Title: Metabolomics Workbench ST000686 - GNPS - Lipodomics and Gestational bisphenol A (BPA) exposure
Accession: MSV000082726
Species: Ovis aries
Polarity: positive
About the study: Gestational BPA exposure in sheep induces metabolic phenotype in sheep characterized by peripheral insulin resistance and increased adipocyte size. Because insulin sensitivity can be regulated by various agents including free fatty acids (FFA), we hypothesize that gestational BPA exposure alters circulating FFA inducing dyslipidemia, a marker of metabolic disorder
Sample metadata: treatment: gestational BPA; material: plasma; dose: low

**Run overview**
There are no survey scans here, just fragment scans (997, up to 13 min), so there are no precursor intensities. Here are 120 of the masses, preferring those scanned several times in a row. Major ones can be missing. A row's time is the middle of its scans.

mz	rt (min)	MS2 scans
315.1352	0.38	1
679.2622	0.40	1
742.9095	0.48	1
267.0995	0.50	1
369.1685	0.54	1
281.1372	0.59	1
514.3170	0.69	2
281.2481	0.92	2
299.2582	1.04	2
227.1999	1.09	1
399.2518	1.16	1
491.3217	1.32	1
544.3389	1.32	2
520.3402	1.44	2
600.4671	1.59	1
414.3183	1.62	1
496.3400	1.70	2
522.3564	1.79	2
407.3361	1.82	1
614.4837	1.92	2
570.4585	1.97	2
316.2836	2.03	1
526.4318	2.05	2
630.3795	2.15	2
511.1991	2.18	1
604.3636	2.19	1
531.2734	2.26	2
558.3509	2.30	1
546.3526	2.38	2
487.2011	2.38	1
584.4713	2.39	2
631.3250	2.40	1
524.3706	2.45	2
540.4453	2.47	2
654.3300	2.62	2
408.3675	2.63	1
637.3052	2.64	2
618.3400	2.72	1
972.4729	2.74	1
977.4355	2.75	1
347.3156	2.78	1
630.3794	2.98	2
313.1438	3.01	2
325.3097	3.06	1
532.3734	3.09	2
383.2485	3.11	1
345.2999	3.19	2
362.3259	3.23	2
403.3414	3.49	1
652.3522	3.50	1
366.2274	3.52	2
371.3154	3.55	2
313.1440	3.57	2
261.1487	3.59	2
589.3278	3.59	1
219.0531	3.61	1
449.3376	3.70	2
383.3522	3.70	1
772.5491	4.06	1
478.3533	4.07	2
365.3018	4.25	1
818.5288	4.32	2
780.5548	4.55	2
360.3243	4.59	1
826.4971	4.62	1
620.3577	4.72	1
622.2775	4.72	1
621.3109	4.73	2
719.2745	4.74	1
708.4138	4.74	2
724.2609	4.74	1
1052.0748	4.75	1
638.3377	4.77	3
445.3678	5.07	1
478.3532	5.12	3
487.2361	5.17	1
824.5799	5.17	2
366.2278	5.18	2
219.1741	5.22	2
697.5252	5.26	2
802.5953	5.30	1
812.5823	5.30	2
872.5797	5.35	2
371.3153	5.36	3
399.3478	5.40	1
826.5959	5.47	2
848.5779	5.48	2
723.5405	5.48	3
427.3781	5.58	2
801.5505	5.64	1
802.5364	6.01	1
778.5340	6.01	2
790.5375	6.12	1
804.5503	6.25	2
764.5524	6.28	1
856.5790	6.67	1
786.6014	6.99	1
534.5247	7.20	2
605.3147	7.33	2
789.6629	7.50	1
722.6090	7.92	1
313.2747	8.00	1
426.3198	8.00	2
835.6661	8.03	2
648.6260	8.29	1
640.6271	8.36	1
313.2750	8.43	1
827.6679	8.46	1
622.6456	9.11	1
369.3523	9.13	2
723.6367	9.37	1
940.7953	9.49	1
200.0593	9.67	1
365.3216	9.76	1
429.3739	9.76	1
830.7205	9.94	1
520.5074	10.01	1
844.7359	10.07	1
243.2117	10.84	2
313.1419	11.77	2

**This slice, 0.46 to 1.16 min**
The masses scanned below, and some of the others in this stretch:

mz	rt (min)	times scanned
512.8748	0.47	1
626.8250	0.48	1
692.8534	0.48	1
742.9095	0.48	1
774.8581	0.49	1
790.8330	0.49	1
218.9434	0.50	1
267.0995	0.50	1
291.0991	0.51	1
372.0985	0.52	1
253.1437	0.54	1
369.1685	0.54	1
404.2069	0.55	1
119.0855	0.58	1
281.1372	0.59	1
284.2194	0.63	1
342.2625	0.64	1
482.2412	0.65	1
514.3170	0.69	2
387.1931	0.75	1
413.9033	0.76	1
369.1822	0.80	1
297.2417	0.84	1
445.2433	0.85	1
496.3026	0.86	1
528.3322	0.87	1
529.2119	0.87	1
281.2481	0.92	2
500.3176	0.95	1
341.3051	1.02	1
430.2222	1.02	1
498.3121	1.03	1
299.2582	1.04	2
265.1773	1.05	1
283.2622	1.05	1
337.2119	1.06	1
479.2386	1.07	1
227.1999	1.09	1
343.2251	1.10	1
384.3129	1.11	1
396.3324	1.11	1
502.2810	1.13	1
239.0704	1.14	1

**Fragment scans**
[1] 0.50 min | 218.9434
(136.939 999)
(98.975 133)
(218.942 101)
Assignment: Likely inorganic or metal-containing ion.

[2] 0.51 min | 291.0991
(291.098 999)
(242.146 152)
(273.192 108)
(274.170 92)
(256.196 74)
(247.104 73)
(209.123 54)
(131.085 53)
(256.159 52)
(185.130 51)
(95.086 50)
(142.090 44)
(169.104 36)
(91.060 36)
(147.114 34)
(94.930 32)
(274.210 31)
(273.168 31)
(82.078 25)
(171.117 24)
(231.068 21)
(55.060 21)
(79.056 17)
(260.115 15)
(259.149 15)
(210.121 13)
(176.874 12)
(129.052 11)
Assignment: The ion is C14H20KO4+. This ion alone may not settle the call.

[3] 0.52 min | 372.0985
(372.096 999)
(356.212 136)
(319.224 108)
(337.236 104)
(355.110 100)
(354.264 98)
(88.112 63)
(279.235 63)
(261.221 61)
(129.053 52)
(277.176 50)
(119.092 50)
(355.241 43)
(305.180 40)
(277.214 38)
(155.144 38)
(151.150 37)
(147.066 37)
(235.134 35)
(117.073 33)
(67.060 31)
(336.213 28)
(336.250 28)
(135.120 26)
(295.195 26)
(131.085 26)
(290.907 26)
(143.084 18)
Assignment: Fragments with one fitting formula: 155.144 C10H19O+, 88.112 C5H14N+.

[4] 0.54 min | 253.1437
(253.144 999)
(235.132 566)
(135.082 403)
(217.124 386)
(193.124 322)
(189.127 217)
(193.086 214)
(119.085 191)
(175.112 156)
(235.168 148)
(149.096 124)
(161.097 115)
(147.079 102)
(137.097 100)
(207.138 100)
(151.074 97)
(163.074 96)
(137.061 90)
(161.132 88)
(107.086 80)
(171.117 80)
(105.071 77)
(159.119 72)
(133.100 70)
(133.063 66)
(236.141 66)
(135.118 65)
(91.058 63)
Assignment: C14H21O4+; most likely C14H20O4 as [M+H]+. No structure assigned.
Annotated peaks: 107.086 C8H11+ | 119.085 C9H11+ | 133.100 C10H13+ | 137.097 C9H13O+ | 147.079 C10H11O+ | 149.096 C10H13O+ | 161.097 C11H13O+ (loss of C3H8O3) | 161.132 C12H17+ (loss of C2H4O4) | 163.074 C10H11O2+ (loss of C4H10O2) | 171.117 C13H15+ | 175.112 C12H15O+ (loss of C2H6O3) | 189.127 C13H17O+ (loss of CH2O2 + H2O) | 193.086 C11H13O3+ (loss of C3H8O) | 193.124 C12H17O2+ (loss of C2H4O2) | 207.138 C13H19O2+ (loss of CH2O2) | 217.124 C14H17O2+ (loss of 2 H2O) | 235.132 C14H19O3+ (loss of H2O) | 253.144 C14H21O4+ (precursor)

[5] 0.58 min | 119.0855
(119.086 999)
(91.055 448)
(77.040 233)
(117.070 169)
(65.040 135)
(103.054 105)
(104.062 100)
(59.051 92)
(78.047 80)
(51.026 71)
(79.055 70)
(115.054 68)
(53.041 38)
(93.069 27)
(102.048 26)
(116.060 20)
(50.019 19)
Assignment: The ion is C9H11+. Likely class: Benzene and substituted derivatives.
Annotated peaks: 65.040 C5H5+ (loss of C4H6) | 77.040 C6H5+ (loss of C3H6) | 79.055 C6H7+ (loss of C3H4) | 91.055 C7H7+ (loss of C2H4) | 93.069 C7H9+ (loss of C2H2) | 103.054 C8H7+ (loss of CH4) | 119.086 C9H11+ (precursor)

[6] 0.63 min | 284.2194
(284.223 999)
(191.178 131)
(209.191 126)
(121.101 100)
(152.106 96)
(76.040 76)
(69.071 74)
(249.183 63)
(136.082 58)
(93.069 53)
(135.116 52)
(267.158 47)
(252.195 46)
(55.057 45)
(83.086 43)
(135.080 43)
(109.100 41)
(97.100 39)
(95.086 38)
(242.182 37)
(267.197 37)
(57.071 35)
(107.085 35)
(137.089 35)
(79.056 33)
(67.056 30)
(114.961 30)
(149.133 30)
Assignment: Losses from the precursor: H2O + NH3 to 249.183. Fragments with one fitting formula: 107.085 C8H11+, 97.100 C7H13+, 83.086 C6H11+, 76.040 C2H6NO2+, 69.071 C5H9+.

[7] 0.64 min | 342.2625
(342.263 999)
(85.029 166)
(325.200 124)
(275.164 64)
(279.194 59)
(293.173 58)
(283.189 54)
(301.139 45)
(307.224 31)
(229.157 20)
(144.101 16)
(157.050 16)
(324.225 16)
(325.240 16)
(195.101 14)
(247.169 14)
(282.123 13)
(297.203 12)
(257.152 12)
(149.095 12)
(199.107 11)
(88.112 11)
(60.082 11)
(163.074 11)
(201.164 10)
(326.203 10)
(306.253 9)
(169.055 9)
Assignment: CAR 12:1, C19H35NO4, [M+H]+; acylcarnitine by its class-specific fragments. The chain is known only by its carbons and double bonds.
Annotated peaks: 60.082 C3H10N+ | 85.029 C4H5O2+ | 88.112 C5H14N+ | 144.101 C7H14NO2+ | 149.095 C10H13O+ | 157.050 C7H9O4+ | 229.157 C16H21O+ | 247.169 C16H23O2+ | 279.194 C17H27O3+ | 283.189 C16H27O4+ (loss of C3H9N) | 307.224 C19H31O3+ (loss of H2O + NH3) | 342.263 C19H36NO4+ (precursor)

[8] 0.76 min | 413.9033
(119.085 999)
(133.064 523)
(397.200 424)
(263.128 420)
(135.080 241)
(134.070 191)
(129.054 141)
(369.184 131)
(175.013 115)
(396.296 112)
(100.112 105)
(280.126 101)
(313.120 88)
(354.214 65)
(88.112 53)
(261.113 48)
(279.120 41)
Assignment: Fragments with one fitting formula: 119.085 C9H11+, 100.112 C6H14N+, 88.112 C5H14N+.

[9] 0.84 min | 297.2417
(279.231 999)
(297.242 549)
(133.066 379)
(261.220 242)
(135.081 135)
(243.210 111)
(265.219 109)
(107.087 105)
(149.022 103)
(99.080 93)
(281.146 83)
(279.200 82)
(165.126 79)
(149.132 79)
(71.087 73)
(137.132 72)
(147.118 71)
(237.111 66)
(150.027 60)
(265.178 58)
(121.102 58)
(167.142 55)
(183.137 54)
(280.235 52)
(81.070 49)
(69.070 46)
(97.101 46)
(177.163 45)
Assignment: C18H33O3+; most likely C18H32O3 as [M+H]+. No structure assigned.
Annotated peaks: 69.070 C5H9+ | 81.070 C6H9+ | 97.101 C7H13+ | 99.080 C6H11O+ | 107.087 C8H11+ | 121.102 C9H13+ | 133.066 C9H9O+ | 135.081 C9H11O+ | 137.132 C10H17+ | 147.118 C11H15+ | 149.132 C11H17+ | 167.142 C11H19O+ | 177.163 C13H21+ | 183.137 C11H19O2+ | 243.210 C18H27+ (loss of 3 H2O) | 261.220 C18H29O+ (loss of 2 H2O) | 279.231 C18H31O2+ (loss of H2O) | 297.242 C18H33O3+ (precursor)

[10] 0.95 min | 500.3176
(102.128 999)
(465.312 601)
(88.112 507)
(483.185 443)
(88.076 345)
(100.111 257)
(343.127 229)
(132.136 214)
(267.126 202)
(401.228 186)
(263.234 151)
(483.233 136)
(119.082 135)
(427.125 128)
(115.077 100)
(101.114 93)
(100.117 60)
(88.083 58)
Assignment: Fragments with one fitting formula: 102.128 C6H16N+, 100.111 C6H14N+, 88.112 C5H14N+, 88.076 C4H10NO+.

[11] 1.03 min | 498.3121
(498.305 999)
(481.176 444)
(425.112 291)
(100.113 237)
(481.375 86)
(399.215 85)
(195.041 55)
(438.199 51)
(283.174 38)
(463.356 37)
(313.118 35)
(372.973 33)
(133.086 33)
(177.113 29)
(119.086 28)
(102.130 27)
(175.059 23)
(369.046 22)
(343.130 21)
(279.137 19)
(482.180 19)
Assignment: Fragments with one fitting formula: 119.086 C9H11+, 100.113 C6H14N+.

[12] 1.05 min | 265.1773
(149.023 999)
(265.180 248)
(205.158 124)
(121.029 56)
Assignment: Ion formula probably C16H25O3+. The call may need more than this one scan. Much of the strong signal is not assigned to this ion.

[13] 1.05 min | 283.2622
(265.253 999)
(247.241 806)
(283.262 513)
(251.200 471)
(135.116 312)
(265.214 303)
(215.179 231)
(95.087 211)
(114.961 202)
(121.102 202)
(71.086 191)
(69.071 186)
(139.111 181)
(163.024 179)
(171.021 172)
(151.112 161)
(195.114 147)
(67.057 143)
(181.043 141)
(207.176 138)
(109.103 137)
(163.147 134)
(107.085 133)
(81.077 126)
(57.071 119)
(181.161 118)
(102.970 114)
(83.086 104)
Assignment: The ion is C18H35O2+.
Annotated peaks: 57.071 C4H9+ | 69.071 C5H9+ | 71.086 C5H11+ | 83.086 C6H11+ | 95.087 C7H11+ | 107.085 C8H11+ | 121.102 C9H13+ | 135.116 C10H15+ | 139.111 C9H15O+ | 151.112 C10H15O+ | 247.241 C18H31+ (loss of 2 H2O) | 265.253 C18H33O+ (loss of H2O) | 283.262 C18H35O2+ (precursor)

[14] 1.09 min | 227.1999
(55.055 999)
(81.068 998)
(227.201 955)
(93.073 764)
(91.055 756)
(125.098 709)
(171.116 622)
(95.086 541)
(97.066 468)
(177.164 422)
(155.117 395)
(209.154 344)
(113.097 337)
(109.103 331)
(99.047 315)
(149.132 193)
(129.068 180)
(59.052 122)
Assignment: Ion formula probably C14H27O2+.

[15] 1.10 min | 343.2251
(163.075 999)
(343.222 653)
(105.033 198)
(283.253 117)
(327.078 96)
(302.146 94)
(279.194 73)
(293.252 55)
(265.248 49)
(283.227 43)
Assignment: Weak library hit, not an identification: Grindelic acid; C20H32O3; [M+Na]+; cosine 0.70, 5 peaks. Candidate ion formulas, none certain: C22H31O3+, score 0.80; C20H32NaO3+, score 0.13. If C22H31O3+: peaks explained: 279.194 C17H27O3+, 163.075 C10H11O2+, 105.033 C7H5O+.

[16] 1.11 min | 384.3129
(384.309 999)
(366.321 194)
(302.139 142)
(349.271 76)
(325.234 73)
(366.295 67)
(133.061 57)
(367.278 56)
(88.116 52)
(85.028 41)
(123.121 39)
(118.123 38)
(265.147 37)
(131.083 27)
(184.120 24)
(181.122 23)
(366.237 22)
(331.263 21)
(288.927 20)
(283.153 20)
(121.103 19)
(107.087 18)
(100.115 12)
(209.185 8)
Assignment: Fragments with one fitting formula: 118.123 C6H16NO+, 107.087 C8H11+.

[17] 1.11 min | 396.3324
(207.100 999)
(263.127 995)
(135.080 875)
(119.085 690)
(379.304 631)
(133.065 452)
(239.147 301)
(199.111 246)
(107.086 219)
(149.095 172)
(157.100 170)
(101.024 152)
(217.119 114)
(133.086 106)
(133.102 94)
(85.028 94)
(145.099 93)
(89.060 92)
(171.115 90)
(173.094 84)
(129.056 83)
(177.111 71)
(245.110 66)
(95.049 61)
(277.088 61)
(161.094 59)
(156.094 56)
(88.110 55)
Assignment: C20H46NO6+; most likely C20H42O6 as [M+NH4]+. No structure assigned. Likely class: Organooxygen compounds.
Annotated peaks: 85.028 C4H5O2+ | 89.060 C4H9O2+ | 95.049 C6H7O+ | 101.024 C4H5O3+ | 107.086 C8H11+ | 119.085 C9H11+ | 129.056 C6H9O3+ | 133.065 C9H9O+ | 133.086 C6H13O3+ | 133.102 C10H13+ | 135.080 C9H11O+ | 149.095 C10H13O+ | 157.100 C12H13+ | 171.115 C13H15+ | 177.111 C8H17O4+ | 239.147 C10H23O6+ | 379.304 C20H43O6+ (loss of NH3)
Possible structures for C20H42O6 [M+NH4]+ (probability): 2-[2-[2-[2-(2-decoxyethoxy)ethoxy]ethoxy]ethoxy]ethanol, CCCCCCCCCCOCCOCCOCCOCCOCCO 0.47 | something else 0.53

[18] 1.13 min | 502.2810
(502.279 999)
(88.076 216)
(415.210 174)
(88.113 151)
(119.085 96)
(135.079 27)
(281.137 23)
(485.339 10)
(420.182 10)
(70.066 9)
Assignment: Candidate ion formulas, none certain: C28H40NO7+, score 0.35. Fragments with one fitting formula: 88.113 C5H14N+, 88.076 C4H10NO+.

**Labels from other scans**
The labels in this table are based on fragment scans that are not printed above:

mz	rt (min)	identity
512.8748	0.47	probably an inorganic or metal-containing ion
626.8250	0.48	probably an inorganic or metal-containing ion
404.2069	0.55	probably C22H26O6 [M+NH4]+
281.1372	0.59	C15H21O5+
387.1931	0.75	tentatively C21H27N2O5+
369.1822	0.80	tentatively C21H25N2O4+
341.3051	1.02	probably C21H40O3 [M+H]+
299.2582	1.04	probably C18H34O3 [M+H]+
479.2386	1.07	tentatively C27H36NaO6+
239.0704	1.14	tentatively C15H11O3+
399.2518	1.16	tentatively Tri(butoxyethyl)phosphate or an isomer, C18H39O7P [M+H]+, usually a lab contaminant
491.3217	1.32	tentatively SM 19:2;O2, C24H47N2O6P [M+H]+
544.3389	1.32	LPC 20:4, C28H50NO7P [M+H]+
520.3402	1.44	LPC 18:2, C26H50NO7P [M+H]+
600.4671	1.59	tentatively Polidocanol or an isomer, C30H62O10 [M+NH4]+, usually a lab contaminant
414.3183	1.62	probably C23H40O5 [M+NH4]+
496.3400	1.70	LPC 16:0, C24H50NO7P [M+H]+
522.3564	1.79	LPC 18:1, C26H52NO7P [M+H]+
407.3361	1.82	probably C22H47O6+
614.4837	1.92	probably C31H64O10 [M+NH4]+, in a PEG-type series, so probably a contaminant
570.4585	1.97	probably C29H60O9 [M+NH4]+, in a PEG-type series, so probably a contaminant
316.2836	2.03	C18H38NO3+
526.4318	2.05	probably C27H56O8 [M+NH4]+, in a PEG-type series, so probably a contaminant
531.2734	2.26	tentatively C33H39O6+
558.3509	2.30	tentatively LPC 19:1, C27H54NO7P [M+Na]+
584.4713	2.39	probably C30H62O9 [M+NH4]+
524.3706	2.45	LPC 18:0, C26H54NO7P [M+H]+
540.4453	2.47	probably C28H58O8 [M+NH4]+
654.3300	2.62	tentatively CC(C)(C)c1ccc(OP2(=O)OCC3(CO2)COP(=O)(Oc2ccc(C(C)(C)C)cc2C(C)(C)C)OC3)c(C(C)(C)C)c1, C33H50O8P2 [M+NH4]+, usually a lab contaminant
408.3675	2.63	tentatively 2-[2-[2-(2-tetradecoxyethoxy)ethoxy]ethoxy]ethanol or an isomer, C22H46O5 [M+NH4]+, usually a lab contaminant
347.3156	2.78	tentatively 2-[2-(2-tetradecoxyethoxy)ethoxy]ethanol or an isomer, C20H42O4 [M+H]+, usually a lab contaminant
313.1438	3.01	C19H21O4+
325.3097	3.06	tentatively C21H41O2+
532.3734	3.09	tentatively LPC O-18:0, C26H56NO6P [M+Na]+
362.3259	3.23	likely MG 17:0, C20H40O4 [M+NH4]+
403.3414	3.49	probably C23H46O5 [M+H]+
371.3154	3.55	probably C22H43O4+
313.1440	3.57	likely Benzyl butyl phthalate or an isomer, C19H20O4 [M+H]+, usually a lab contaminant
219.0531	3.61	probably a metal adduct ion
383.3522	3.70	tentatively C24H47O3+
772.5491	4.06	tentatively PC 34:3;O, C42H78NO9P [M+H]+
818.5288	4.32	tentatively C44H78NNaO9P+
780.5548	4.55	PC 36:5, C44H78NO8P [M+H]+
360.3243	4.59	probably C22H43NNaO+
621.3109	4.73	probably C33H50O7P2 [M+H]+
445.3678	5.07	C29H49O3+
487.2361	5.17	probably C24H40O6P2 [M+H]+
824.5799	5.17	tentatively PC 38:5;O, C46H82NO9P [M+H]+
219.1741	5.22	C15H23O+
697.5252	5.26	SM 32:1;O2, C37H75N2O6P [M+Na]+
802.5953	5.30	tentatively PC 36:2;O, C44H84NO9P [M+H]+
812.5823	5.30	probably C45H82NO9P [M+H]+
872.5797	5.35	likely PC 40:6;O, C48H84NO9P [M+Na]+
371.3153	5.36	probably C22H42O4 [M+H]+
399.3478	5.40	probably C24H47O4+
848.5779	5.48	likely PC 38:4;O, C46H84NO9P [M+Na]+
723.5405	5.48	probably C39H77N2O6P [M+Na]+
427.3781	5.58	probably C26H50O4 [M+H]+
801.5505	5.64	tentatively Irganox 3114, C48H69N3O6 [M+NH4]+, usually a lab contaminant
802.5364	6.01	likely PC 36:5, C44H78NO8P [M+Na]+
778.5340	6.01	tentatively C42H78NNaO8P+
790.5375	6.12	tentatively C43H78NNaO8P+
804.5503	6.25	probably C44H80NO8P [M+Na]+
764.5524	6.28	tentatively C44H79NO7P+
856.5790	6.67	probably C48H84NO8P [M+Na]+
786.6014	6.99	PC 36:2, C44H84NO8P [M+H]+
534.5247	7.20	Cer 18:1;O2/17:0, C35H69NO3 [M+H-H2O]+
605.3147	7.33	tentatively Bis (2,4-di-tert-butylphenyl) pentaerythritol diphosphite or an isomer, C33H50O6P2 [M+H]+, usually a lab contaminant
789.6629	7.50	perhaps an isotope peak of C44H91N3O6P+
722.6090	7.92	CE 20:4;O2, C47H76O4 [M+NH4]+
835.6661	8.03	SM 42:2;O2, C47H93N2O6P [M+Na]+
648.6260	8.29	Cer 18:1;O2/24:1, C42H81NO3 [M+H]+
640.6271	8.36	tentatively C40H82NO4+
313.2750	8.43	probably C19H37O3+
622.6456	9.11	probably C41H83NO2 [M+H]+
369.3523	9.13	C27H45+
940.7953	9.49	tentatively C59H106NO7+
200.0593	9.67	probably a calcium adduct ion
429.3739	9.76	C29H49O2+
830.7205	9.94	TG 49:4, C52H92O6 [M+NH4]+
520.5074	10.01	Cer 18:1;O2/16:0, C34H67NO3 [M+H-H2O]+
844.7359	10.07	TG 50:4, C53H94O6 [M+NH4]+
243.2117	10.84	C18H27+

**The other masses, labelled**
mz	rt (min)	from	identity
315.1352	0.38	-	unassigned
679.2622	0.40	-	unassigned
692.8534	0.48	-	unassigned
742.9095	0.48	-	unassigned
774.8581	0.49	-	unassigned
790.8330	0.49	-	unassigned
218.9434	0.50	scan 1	probably an inorganic or metal-containing ion
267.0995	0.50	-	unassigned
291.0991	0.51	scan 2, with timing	probably [M+K]+ of the molecule that gives 253.1437 (C14H20O4)
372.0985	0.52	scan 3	unassigned
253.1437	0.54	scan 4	probably C14H20O4 [M+H]+
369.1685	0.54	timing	probably [M+H-H2O]+ of the molecule that gives 404.2069 (C22H26O6)
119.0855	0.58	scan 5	C9H11+
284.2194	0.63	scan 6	unassigned
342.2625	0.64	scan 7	CAR 12:1, C19H35NO4 [M+H]+
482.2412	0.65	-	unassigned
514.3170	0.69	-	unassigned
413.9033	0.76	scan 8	unassigned
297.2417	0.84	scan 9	probably C18H32O3 [M+H]+
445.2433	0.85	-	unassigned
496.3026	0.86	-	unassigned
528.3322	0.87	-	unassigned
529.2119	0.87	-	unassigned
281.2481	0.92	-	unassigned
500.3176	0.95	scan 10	unassigned
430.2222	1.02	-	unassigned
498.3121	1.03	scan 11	unassigned
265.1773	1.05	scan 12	tentatively C16H25O3+ (the spectrum may be mixed)
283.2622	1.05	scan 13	C18H35O2+
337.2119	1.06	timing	probably [M+K]+ of the molecule that gives 299.2582 (C18H34O3)
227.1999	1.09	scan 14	tentatively C14H27O2+
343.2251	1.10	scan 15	unassigned
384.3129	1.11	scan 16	unassigned
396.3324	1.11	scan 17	probably C20H42O6 [M+NH4]+
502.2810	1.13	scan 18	unassigned
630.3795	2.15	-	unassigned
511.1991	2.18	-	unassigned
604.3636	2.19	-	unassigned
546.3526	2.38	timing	probably [M+Na]+ of the molecule that gives 524.3706 (LPC 18:0)
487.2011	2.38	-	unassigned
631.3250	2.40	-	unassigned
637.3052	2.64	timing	probably [M+H]+ of the molecule that gives 654.3300 (C33H50O8P2), usually a lab contaminant
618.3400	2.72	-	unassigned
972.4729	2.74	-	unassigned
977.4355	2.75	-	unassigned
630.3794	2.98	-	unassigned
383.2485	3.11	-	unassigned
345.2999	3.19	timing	probably [M+H]+ of the molecule that gives 362.3259 (likely MG 17:0)
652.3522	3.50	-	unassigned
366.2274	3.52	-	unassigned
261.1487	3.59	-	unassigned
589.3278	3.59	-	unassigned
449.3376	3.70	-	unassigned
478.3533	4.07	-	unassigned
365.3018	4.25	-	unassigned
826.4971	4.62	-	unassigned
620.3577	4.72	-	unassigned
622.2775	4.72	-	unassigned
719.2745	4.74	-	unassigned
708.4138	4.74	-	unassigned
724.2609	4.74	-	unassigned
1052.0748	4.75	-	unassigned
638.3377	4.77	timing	probably [M+NH4]+ of the molecule that gives 621.3109 (C33H50O7P2)
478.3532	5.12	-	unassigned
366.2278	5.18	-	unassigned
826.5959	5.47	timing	probably [M+H]+ of the molecule that gives 848.5779 (likely PC 38:4;O)
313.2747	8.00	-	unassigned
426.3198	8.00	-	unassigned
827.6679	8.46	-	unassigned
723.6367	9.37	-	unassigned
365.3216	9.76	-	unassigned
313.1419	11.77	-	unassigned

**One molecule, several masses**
- At 0.54 min, 2 masses probably come from one molecule, C14H20O4: 253.1437 [M+H]+ and 291.0991 [M+K]+.
- At 0.55 min, 2 masses probably come from one molecule, C22H26O6: 404.2069 [M+NH4]+ and 369.1685 [M+H-H2O]+.
- At 1.04 min, 2 masses probably come from one molecule, C18H34O3: 299.2582 [M+H]+ and 337.2119 [M+K]+.
- At 2.45 min, 2 masses probably come from one molecule, LPC 18:0 (C26H54NO7P): 524.3706 [M+H]+ and 546.3526 [M+Na]+.
- At 2.62 min, 2 masses probably come from one molecule, tentatively CC(C)(C)c1ccc(OP2(=O)OCC3(CO2)COP(=O)(Oc2ccc(C(C)(C)C)cc2C(C)(C)C)OC3)c(C(C)(C)C)c1 (C33H50O8P2), usually a lab contaminant: 654.3300 [M+NH4]+ and 637.3052 [M+H]+.
- At 3.23 min, 2 masses probably come from one molecule, likely MG 17:0 (C20H40O4): 362.3259 [M+NH4]+ and 345.2999 [M+H]+.
- At 4.73 min, 2 masses probably come from one molecule, C33H50O7P2: 621.3109 [M+H]+ and 638.3377 [M+NH4]+.
- At 5.48 min, 2 masses probably come from one molecule, likely PC 38:4;O (C46H84NO9P): 848.5779 [M+Na]+ and 826.5959 [M+H]+.